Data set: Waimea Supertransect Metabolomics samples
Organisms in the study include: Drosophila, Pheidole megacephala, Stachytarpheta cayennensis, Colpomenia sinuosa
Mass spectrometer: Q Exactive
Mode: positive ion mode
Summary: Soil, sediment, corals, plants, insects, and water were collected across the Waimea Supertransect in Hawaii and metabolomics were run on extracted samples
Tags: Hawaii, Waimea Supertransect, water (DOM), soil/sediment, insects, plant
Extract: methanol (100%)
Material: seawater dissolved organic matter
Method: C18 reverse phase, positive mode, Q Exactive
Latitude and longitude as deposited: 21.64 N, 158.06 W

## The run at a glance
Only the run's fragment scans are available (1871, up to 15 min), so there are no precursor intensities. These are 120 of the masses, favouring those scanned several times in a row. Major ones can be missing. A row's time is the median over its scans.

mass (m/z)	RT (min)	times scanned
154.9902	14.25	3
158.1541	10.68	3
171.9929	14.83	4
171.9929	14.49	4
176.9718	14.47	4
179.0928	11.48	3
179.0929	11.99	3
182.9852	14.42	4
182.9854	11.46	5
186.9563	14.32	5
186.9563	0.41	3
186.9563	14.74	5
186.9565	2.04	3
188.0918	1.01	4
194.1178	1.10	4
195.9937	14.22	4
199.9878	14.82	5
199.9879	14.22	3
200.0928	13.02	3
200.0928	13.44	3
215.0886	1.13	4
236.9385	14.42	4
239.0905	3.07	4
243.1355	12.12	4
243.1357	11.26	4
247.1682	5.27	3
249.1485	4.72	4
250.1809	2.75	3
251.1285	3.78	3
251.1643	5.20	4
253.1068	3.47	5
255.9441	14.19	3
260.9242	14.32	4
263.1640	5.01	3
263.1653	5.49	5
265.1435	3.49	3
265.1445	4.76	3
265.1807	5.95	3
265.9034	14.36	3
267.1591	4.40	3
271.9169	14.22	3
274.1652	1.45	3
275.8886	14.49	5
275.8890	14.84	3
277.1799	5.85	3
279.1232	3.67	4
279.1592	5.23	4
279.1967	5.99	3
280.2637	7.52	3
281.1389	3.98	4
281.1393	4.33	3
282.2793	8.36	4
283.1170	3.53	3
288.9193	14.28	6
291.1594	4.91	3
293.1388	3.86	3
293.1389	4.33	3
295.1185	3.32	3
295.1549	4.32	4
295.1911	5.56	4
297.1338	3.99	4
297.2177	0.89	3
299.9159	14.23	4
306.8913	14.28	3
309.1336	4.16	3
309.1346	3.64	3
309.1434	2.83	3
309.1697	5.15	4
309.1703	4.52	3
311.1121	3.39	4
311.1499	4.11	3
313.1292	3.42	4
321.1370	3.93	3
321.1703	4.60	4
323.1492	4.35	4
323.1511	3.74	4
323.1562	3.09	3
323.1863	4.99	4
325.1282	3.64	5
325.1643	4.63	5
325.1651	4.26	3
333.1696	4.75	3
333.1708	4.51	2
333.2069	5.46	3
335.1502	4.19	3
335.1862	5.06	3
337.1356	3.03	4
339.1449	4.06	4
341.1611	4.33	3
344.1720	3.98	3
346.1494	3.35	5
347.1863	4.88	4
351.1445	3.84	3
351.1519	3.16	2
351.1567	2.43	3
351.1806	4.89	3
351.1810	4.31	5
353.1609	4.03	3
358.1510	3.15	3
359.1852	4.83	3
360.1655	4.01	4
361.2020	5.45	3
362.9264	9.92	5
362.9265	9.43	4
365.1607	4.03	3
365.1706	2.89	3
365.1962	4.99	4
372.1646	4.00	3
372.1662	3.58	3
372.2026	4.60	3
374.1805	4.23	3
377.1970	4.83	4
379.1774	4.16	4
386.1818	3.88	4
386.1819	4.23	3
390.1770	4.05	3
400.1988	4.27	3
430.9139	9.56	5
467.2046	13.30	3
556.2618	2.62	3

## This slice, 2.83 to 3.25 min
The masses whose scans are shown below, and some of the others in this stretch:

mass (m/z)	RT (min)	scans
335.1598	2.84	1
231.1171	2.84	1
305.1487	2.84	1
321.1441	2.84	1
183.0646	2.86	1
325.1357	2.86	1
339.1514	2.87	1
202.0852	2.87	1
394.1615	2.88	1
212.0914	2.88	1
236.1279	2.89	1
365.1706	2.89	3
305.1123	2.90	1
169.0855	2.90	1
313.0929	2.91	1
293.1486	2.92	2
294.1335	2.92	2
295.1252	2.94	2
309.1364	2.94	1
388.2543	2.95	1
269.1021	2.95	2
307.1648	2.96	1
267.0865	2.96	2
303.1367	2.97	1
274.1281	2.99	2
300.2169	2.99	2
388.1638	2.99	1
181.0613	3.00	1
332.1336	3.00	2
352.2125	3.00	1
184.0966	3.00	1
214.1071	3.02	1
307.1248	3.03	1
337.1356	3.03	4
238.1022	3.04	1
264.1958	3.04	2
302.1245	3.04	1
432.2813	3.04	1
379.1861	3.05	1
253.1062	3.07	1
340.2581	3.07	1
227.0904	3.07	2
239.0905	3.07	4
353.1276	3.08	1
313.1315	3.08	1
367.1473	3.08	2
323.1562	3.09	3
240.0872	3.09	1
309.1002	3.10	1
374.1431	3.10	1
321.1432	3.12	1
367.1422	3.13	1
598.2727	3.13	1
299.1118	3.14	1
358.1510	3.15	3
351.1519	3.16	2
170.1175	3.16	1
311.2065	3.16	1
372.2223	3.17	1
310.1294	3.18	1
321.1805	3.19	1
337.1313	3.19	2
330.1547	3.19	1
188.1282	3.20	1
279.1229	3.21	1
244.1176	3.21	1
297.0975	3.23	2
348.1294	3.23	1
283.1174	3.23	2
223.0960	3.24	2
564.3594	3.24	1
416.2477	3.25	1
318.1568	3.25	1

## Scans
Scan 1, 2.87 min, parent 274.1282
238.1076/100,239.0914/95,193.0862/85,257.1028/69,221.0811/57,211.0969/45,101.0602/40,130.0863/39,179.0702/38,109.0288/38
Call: The ion is C12H20NO6+. Confidence 0.99.
Peak formulas, by exact mass:
257.1028: C12H17O6+ (NH3 lost)
239.0914: C12H15O5+ (H2O + NH3 lost)
238.1076: C12H16NO4+ (2 H2O lost)
221.0811: C12H13O4+ (2 H2O + NH3 lost)
211.0969: C11H15O4+ (CH5NO2 lost)
193.0862: C11H13O3+
179.0702: C10H11O3+
130.0863: C6H12NO2+ (C6H8O4 lost)
109.0288: C6H5O2+ (C6H15NO4 lost)
101.0602: C5H9O2+ (C7H11NO4 lost)

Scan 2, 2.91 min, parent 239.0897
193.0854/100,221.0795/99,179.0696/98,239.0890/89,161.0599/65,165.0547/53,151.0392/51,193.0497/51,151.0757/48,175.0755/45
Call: Tentative composition C10H16NaO5+. A better scan would help confirm this. Confidence 0.76.
Peak formulas, by exact mass:
239.0890: precursor
221.0795: C10H14NaO4+ (H2O lost)
179.0696: C8H12NaO3+ (C2H4O2 lost)
165.0547: C9H9O3+
161.0599: C10H9O2+
151.0757: C9H11O2+
151.0392: C8H7O3+

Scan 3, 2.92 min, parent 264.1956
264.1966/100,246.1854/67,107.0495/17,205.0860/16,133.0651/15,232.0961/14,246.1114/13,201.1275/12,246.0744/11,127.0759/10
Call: The ion is C16H26NO2+. A better scan would help confirm this. Confidence 0.97.
Peak formulas, by exact mass:
264.1966: precursor
246.1854: C16H24NO+ (H2O lost)
201.1275: C14H17O+
133.0651: C9H9O+ (C7H17NO lost)
127.0759: C7H11O2+ (C9H15N lost)
107.0495: C7H7O+ (C9H19NO lost)

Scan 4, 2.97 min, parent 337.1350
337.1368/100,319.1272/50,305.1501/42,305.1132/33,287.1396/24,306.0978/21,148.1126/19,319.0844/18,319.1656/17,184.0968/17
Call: By mass alone: 148.1126 C10H14N+. Formula: undetermined. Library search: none.

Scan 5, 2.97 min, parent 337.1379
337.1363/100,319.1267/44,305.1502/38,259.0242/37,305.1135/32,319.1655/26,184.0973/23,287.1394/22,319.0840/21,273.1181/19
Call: Precursor loses CH4O to 305.1135. Formula: undetermined. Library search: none.

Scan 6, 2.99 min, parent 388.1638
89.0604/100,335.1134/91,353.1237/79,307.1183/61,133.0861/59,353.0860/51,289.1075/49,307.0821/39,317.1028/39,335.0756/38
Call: Likely metal adduct ion. Confidence 0.63.

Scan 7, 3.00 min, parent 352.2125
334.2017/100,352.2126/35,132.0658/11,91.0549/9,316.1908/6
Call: Likely formula C19H29NO5 ([M+H]+, ion C19H30NO5+). Confidence 0.96.
Peak formulas, by exact mass:
352.2126: precursor
334.2017: C19H28NO4+ (H2O lost)
316.1908: C19H26NO3+ (2 H2O lost)
132.0658: C5H10NO3+
91.0549: C7H7+

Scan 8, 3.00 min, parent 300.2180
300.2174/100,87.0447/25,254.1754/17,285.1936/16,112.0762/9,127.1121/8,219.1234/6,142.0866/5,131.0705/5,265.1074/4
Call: The ion is C16H30NO4+. Confidence 0.98.
Peak formulas, by exact mass:
300.2174: precursor
254.1754: C14H24NO3+ (C2H6O lost)
142.0866: C7H12NO2+ (C9H18O2 lost)
131.0705: C6H11O3+ (C10H19NO lost)
127.1121: C8H15O+ (C8H15NO3 lost)
112.0762: C6H10NO+ (C10H20O3 lost)
87.0447: C4H7O2+

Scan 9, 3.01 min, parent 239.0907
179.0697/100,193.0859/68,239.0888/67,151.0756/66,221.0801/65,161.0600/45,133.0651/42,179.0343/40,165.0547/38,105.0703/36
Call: Precursor loses H2O to 221.0801, CH2O2 to 193.0859, C2H4O2 to 179.0697. By mass alone: 105.0703 C8H9+. Formula: undetermined. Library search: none.

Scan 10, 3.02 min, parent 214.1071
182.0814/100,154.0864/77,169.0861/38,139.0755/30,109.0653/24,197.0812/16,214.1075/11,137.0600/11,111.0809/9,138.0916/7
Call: The ion is C10H16NO4+. Confidence 1.00.
Peak formulas, by exact mass:
214.1075: precursor
197.0812: C10H13O4+ (NH3 lost)
182.0814: C9H12NO3+ (CH4O lost)
169.0861: C9H13O3+ (CH3NO lost)
154.0864: C8H12NO2+ (C2H4O2 lost)
139.0755: C8H11O2+ (C2H5NO2 lost)
138.0916: C8H12NO+ (C2H4O3 lost)
137.0600: C8H9O2+ (C2H7NO2 lost)
111.0809: C7H11O+ (C3H5NO3 lost)
109.0653: C7H9O+ (C3H7NO3 lost)

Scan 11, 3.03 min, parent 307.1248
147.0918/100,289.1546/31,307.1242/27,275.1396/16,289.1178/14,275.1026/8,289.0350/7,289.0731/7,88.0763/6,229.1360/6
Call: By mass alone: 147.0918 C9H11N2+, 88.0763 C4H10NO+. Formula: undetermined. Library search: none.

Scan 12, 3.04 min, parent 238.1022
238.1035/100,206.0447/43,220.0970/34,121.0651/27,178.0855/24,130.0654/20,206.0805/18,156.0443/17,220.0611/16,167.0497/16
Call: By mass alone: 130.0654 C9H8N+. Possible markers: 130.0654 (indole methylene). Formula: undetermined. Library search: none.

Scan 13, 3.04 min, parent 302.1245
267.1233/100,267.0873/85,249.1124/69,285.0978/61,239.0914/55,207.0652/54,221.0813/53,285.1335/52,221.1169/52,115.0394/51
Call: Tentative composition C13H20NO7+. A better scan would help confirm this. Confidence 0.54.
Peak formulas, by exact mass:
285.0978: C13H17O7+ (NH3 lost)
267.0873: C13H15O6+ (H2O + NH3 lost)
239.0914: C12H15O5+ (CH5NO2 lost)
221.0813: C12H13O4+
207.0652: C11H11O4+
115.0394: C5H7O3+ (C8H13NO4 lost)

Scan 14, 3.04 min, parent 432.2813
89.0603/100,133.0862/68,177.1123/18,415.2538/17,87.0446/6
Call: [M+NH4]+ of C18H38O10, probably Nonaethylene glycol, OCCOCCOCCOCCOCCOCCOCCOCCOCCO. Confidence 0.86. Likely class: Organooxygen compounds.
Candidates for C18H38O10 [M+NH4]+, with the chance of each:
Nonaethylene glycol, OCCOCCOCCOCCOCCOCCOCCOCCOCCO (0.86)
none of these (0.14)
Peak formulas, by exact mass:
415.2538: C18H39O10+ (NH3 lost)
177.1123: C8H17O4+
133.0862: C6H13O3+
89.0603: C4H9O2+
87.0446: C4H7O2+

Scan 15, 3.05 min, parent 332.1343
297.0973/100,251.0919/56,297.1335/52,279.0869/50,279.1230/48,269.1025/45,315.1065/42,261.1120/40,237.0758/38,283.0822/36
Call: The ion is C14H22NO8+. Confidence 0.93.
Peak formulas, by exact mass:
297.0973: C14H17O7+ (H2O + NH3 lost)
283.0822: C13H15O7+
279.0869: C14H15O6+ (2 H2O + NH3 lost)
269.1025: C13H17O6+ (CH5NO2 lost)
251.0919: C13H15O5+
237.0758: C12H13O5+

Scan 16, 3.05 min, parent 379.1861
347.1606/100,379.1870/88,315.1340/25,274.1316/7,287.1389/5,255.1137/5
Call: Likely formula C19H26N2O6 ([M+H]+, ion C19H27N2O6+). Confidence 0.88.
Peak formulas, by exact mass:
379.1870: precursor
347.1606: C18H23N2O5+ (CH4O lost)
315.1340: C17H19N2O4+
287.1389: C16H19N2O3+ (C3H8O3 lost)

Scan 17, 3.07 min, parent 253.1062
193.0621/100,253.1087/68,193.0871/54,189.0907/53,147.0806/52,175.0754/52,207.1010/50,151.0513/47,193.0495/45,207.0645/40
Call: Tentative composition C13H17O5+. Confidence 0.84.
Peak formulas, by exact mass:
253.1087: precursor
193.0871: C11H13O3+ (C2H4O2 lost)
193.0495: C10H9O4+ (C3H8O lost)
175.0754: C11H11O2+ (C2H6O3 lost)
147.0806: C10H11O+ (C3H6O4 lost)

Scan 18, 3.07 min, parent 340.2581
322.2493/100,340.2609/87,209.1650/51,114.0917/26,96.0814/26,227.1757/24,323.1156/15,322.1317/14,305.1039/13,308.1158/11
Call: [M+H]+ of C18H33N3O3; best candidate, uncertain: O=C1CCCCCNC(=O)CCCCCNC(=O)CCCCCN1. Confidence 0.64. Likely class: Lactams.
Candidates, with the chance of each:
O=C1CCCCCNC(=O)CCCCCNC(=O)CCCCCN1 as [M+H]+ (0.64)
6-[6-(6-aminohexanoylamino)hexanoylamino]hexanoic acid, NCCCCCC(=O)NCCCCCC(=O)NCCCCCC(=O)O as [M+H-H2O]+ (0.03)
none of these (0.33)
Peak formulas, by exact mass:
340.2609: precursor
322.2493: C18H32N3O2+ (H2O lost)
227.1757: C12H23N2O2+ (C6H11NO lost)
209.1650: C12H21N2O+ (C6H13NO2 lost)
114.0917: C6H12NO+
96.0814: C6H10N+

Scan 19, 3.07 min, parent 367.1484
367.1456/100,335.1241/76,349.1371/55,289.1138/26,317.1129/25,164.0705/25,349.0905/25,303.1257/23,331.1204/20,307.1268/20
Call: Precursor loses CH4O to 335.1241, C8H13NO5 to 164.0705. Tentative formulas, best first: C15H24N2NaO7+, score 0.16; C21H23N2O2S+, score 0.09. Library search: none.

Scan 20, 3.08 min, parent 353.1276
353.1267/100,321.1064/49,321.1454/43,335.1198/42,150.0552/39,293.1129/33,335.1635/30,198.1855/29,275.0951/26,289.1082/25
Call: Likely metal adduct ion. Confidence 0.53.

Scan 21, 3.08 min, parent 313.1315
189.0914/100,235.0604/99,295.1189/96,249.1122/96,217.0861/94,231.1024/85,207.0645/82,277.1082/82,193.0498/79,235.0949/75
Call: Probably not a sample metabolite as such: calcium adduct ion, CaC12H26O5Na+. Confidence 0.56.

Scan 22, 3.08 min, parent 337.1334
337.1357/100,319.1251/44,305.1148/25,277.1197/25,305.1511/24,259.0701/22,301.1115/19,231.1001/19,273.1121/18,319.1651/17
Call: Probably not a sample metabolite as such: calcium adduct ion, CaC17H24NO2Na+. Confidence 0.65.

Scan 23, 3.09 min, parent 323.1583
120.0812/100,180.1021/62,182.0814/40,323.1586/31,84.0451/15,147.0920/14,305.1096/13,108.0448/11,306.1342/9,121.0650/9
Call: Likely formula C16H22N2O5 ([M+H]+, ion C16H23N2O5+). Confidence 0.91.
Peak formulas, by exact mass:
323.1586: precursor
306.1342: C16H20NO5+ (NH3 lost)
182.0814: C9H12NO3+ (C7H11NO2 lost)
180.1021: C10H14NO2+ (C6H9NO3 lost)
147.0920: C9H11N2+ (C7H12O5 lost)
121.0650: C8H9O+
120.0812: C8H10N+
108.0448: C6H6NO+
84.0451: C4H6NO+

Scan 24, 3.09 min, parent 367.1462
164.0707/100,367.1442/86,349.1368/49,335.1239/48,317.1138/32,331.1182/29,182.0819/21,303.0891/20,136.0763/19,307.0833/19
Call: Precursor loses H2O to 349.1368. By mass alone: 136.0763 C8H10NO+. Possible markers: 136.0763 (tyrosine immonium). Tentative formulas, best first: C15H24N2NaO7+, score 0.29. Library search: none.

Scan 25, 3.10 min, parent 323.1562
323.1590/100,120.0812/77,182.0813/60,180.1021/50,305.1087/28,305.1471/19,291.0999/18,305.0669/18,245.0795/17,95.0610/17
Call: Precursor loses H2O to 305.1471. By mass alone: 120.0812 C8H10N+, 95.0610 C5H7N2+. Possible markers: 120.0812 (phenylalanine immonium). Tentative formulas, best first: C11H23N4O7+, score 0.10. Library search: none.

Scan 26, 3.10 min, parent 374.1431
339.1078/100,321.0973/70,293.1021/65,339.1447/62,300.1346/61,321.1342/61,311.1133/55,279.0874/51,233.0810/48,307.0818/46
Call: Likely formula C16H20O9 ([M+NH4]+, ion C16H24NO9+). Confidence 0.96.
Peak formulas, by exact mass:
339.1078: C16H19O8+ (H2O + NH3 lost)
321.0973: C16H17O7+ (2 H2O + NH3 lost)
311.1133: C15H19O7+ (CH5NO2 lost)
307.0818: C15H15O7+
293.1021: C15H17O6+
279.0874: C14H15O6+
233.0810: C13H13O4+

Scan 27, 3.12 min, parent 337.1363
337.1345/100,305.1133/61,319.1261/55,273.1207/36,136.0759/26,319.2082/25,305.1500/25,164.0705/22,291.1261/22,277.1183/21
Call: Precursor loses H2O to 319.1261, CH2O2 + H2O to 273.1207. Tentative formulas, best first: C14H22N2NaO6+, score 0.24. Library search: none.

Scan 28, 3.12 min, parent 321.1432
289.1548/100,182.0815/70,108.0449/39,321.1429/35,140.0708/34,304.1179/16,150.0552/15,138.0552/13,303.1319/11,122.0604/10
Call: The ion is C16H21N2O5+. A better scan would help confirm this. Confidence 0.90.
Peak formulas, by exact mass:
321.1429: precursor
304.1179: C16H18NO5+ (NH3 lost)
182.0815: C9H12NO3+ (C7H9NO2 lost)
150.0552: C8H8NO2+ (C8H13NO3 lost)
140.0708: C7H10NO2+ (C9H11NO3 lost)
138.0552: C7H8NO2+ (C9H13NO3 lost)
122.0604: C7H8NO+ (C9H13NO4 lost)
108.0449: C6H6NO+

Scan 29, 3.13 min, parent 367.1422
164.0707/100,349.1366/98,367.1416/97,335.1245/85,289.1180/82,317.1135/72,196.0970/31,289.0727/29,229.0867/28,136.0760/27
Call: Formula: undetermined. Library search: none.

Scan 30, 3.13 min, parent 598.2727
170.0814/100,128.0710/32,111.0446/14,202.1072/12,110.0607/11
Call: Tentative composition C25H44NO15+. Confidence 0.80. Likely class: Organooxygen compounds.
Peak formulas, by exact mass:
202.1072: C9H16NO4+
170.0814: C8H12NO3+
128.0710: C6H10NO2+
111.0446: C6H7O2+
110.0607: C6H8NO+

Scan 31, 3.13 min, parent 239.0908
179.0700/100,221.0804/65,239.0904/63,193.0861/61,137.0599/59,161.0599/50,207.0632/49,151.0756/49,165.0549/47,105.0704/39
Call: Precursor loses H2O to 221.0804, CH2O2 to 193.0861, C2H4O2 to 179.0700. By mass alone: 105.0704 C8H9+. Formula: undetermined. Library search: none.

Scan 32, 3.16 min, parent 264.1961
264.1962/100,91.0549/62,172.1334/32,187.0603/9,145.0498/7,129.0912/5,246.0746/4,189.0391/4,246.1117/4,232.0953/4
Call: By mass alone: 91.0549 C7H7+. Possible markers: 91.0549 (benzyl or tropylium). Tentative formulas, best first: C16H26NO2+, score 0.33. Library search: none.

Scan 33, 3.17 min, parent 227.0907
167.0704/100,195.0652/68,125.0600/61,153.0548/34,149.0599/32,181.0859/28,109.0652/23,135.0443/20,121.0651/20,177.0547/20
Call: The ion is C11H15O5+. Confidence 1.00.
Peak formulas, by exact mass:
195.0652: C10H11O4+ (CH4O lost)
181.0859: C10H13O3+ (CH2O2 lost)
177.0547: C10H9O3+
167.0704: C9H11O3+ (C2H4O2 lost)
153.0548: C8H9O3+ (C3H6O2 lost)
149.0599: C9H9O2+ (C2H6O3 lost)
135.0443: C8H7O2+ (C3H8O3 lost)
125.0600: C7H9O2+ (C4H6O3 lost)
121.0651: C8H9O+ (C3H6O4 lost)
109.0652: C7H9O+ (C4H6O4 lost)

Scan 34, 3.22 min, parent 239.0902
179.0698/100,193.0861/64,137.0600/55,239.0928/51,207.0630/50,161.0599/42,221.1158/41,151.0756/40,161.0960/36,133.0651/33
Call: Tentative composition C12H15O5+. Confidence 0.62.
Peak formulas, by exact mass:
239.0928: precursor
193.0861: C11H13O3+ (CH2O2 lost)
161.0960: C11H13O+ (CH2O4 lost)
161.0599: C10H9O2+ (C2H6O3 lost)
151.0756: C9H11O2+ (C3H4O3 lost)
137.0600: C8H9O2+ (C4H6O3 lost)
133.0651: C9H9O+ (C3H6O4 lost)

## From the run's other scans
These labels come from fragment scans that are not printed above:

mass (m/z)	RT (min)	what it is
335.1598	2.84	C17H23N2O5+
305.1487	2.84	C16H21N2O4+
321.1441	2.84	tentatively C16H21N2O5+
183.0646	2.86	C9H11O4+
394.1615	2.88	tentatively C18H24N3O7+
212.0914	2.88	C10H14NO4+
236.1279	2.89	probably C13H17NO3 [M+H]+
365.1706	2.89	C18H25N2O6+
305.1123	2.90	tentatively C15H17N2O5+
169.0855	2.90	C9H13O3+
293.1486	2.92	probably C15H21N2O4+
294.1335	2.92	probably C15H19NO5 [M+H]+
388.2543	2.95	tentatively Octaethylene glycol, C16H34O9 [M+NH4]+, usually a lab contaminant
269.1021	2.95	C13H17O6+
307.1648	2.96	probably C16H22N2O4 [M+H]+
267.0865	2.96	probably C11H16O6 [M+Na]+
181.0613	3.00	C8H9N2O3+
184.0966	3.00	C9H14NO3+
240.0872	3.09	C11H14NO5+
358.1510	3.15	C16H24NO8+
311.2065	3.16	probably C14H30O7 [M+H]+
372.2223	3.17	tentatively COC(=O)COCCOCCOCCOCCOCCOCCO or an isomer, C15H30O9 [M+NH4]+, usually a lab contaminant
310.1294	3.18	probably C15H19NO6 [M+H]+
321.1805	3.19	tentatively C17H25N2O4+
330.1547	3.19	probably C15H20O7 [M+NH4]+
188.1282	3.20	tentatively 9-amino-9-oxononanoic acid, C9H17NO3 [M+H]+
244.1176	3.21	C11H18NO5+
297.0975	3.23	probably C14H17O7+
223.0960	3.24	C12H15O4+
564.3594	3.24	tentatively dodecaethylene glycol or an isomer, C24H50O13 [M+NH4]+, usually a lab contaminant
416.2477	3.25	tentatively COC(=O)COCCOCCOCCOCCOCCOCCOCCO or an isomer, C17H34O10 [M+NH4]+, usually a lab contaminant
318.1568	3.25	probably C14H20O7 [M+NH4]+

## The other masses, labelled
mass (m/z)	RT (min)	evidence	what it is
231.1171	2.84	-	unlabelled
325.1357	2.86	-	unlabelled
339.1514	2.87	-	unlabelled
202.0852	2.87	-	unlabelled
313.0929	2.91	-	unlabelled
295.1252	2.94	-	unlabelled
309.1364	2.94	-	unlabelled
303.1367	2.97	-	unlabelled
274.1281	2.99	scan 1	C12H20NO6+
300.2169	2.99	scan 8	C16H30NO4+
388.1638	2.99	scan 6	probably a metal adduct ion
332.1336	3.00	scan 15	C14H22NO8+
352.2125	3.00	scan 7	probably C19H29NO5 [M+H]+
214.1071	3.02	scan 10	C10H16NO4+
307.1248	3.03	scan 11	unlabelled
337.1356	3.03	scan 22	probably a calcium adduct ion
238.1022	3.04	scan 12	unlabelled
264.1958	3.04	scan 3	probably C16H26NO2+
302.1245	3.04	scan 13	tentatively C13H20NO7+
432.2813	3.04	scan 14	likely Nonaethylene glycol, C18H38O10 [M+NH4]+, usually a lab contaminant
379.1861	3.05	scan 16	probably C19H26N2O6 [M+H]+
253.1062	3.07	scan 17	tentatively C13H17O5+
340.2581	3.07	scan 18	tentatively O=C1CCCCCNC(=O)CCCCCNC(=O)CCCCCN1, C18H33N3O3 [M+H]+, usually a lab contaminant
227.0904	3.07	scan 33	C11H15O5+
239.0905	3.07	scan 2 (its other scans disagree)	tentatively C10H16NaO5+
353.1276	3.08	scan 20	probably a metal adduct ion
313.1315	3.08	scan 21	probably a calcium adduct ion
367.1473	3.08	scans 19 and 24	unlabelled
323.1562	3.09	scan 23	probably C16H22N2O5 [M+H]+
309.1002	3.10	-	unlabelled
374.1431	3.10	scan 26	probably C16H20O9 [M+NH4]+
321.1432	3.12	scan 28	probably C16H21N2O5+
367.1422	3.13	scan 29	unlabelled
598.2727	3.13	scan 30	tentatively C25H44NO15+
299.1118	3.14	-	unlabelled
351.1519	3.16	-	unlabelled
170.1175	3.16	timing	probably [M+H-H2O]+ of the molecule that gives 188.1282 (tentatively 9-amino-9-oxononanoic acid)
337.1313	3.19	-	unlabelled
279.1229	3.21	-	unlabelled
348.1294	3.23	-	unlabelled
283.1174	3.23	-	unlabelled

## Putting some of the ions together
- At 3.20 min, 2 masses probably come from one molecule, tentatively 9-amino-9-oxononanoic acid (C9H17NO3): 188.1282 [M+H]+ and 170.1175 [M+H-H2O]+.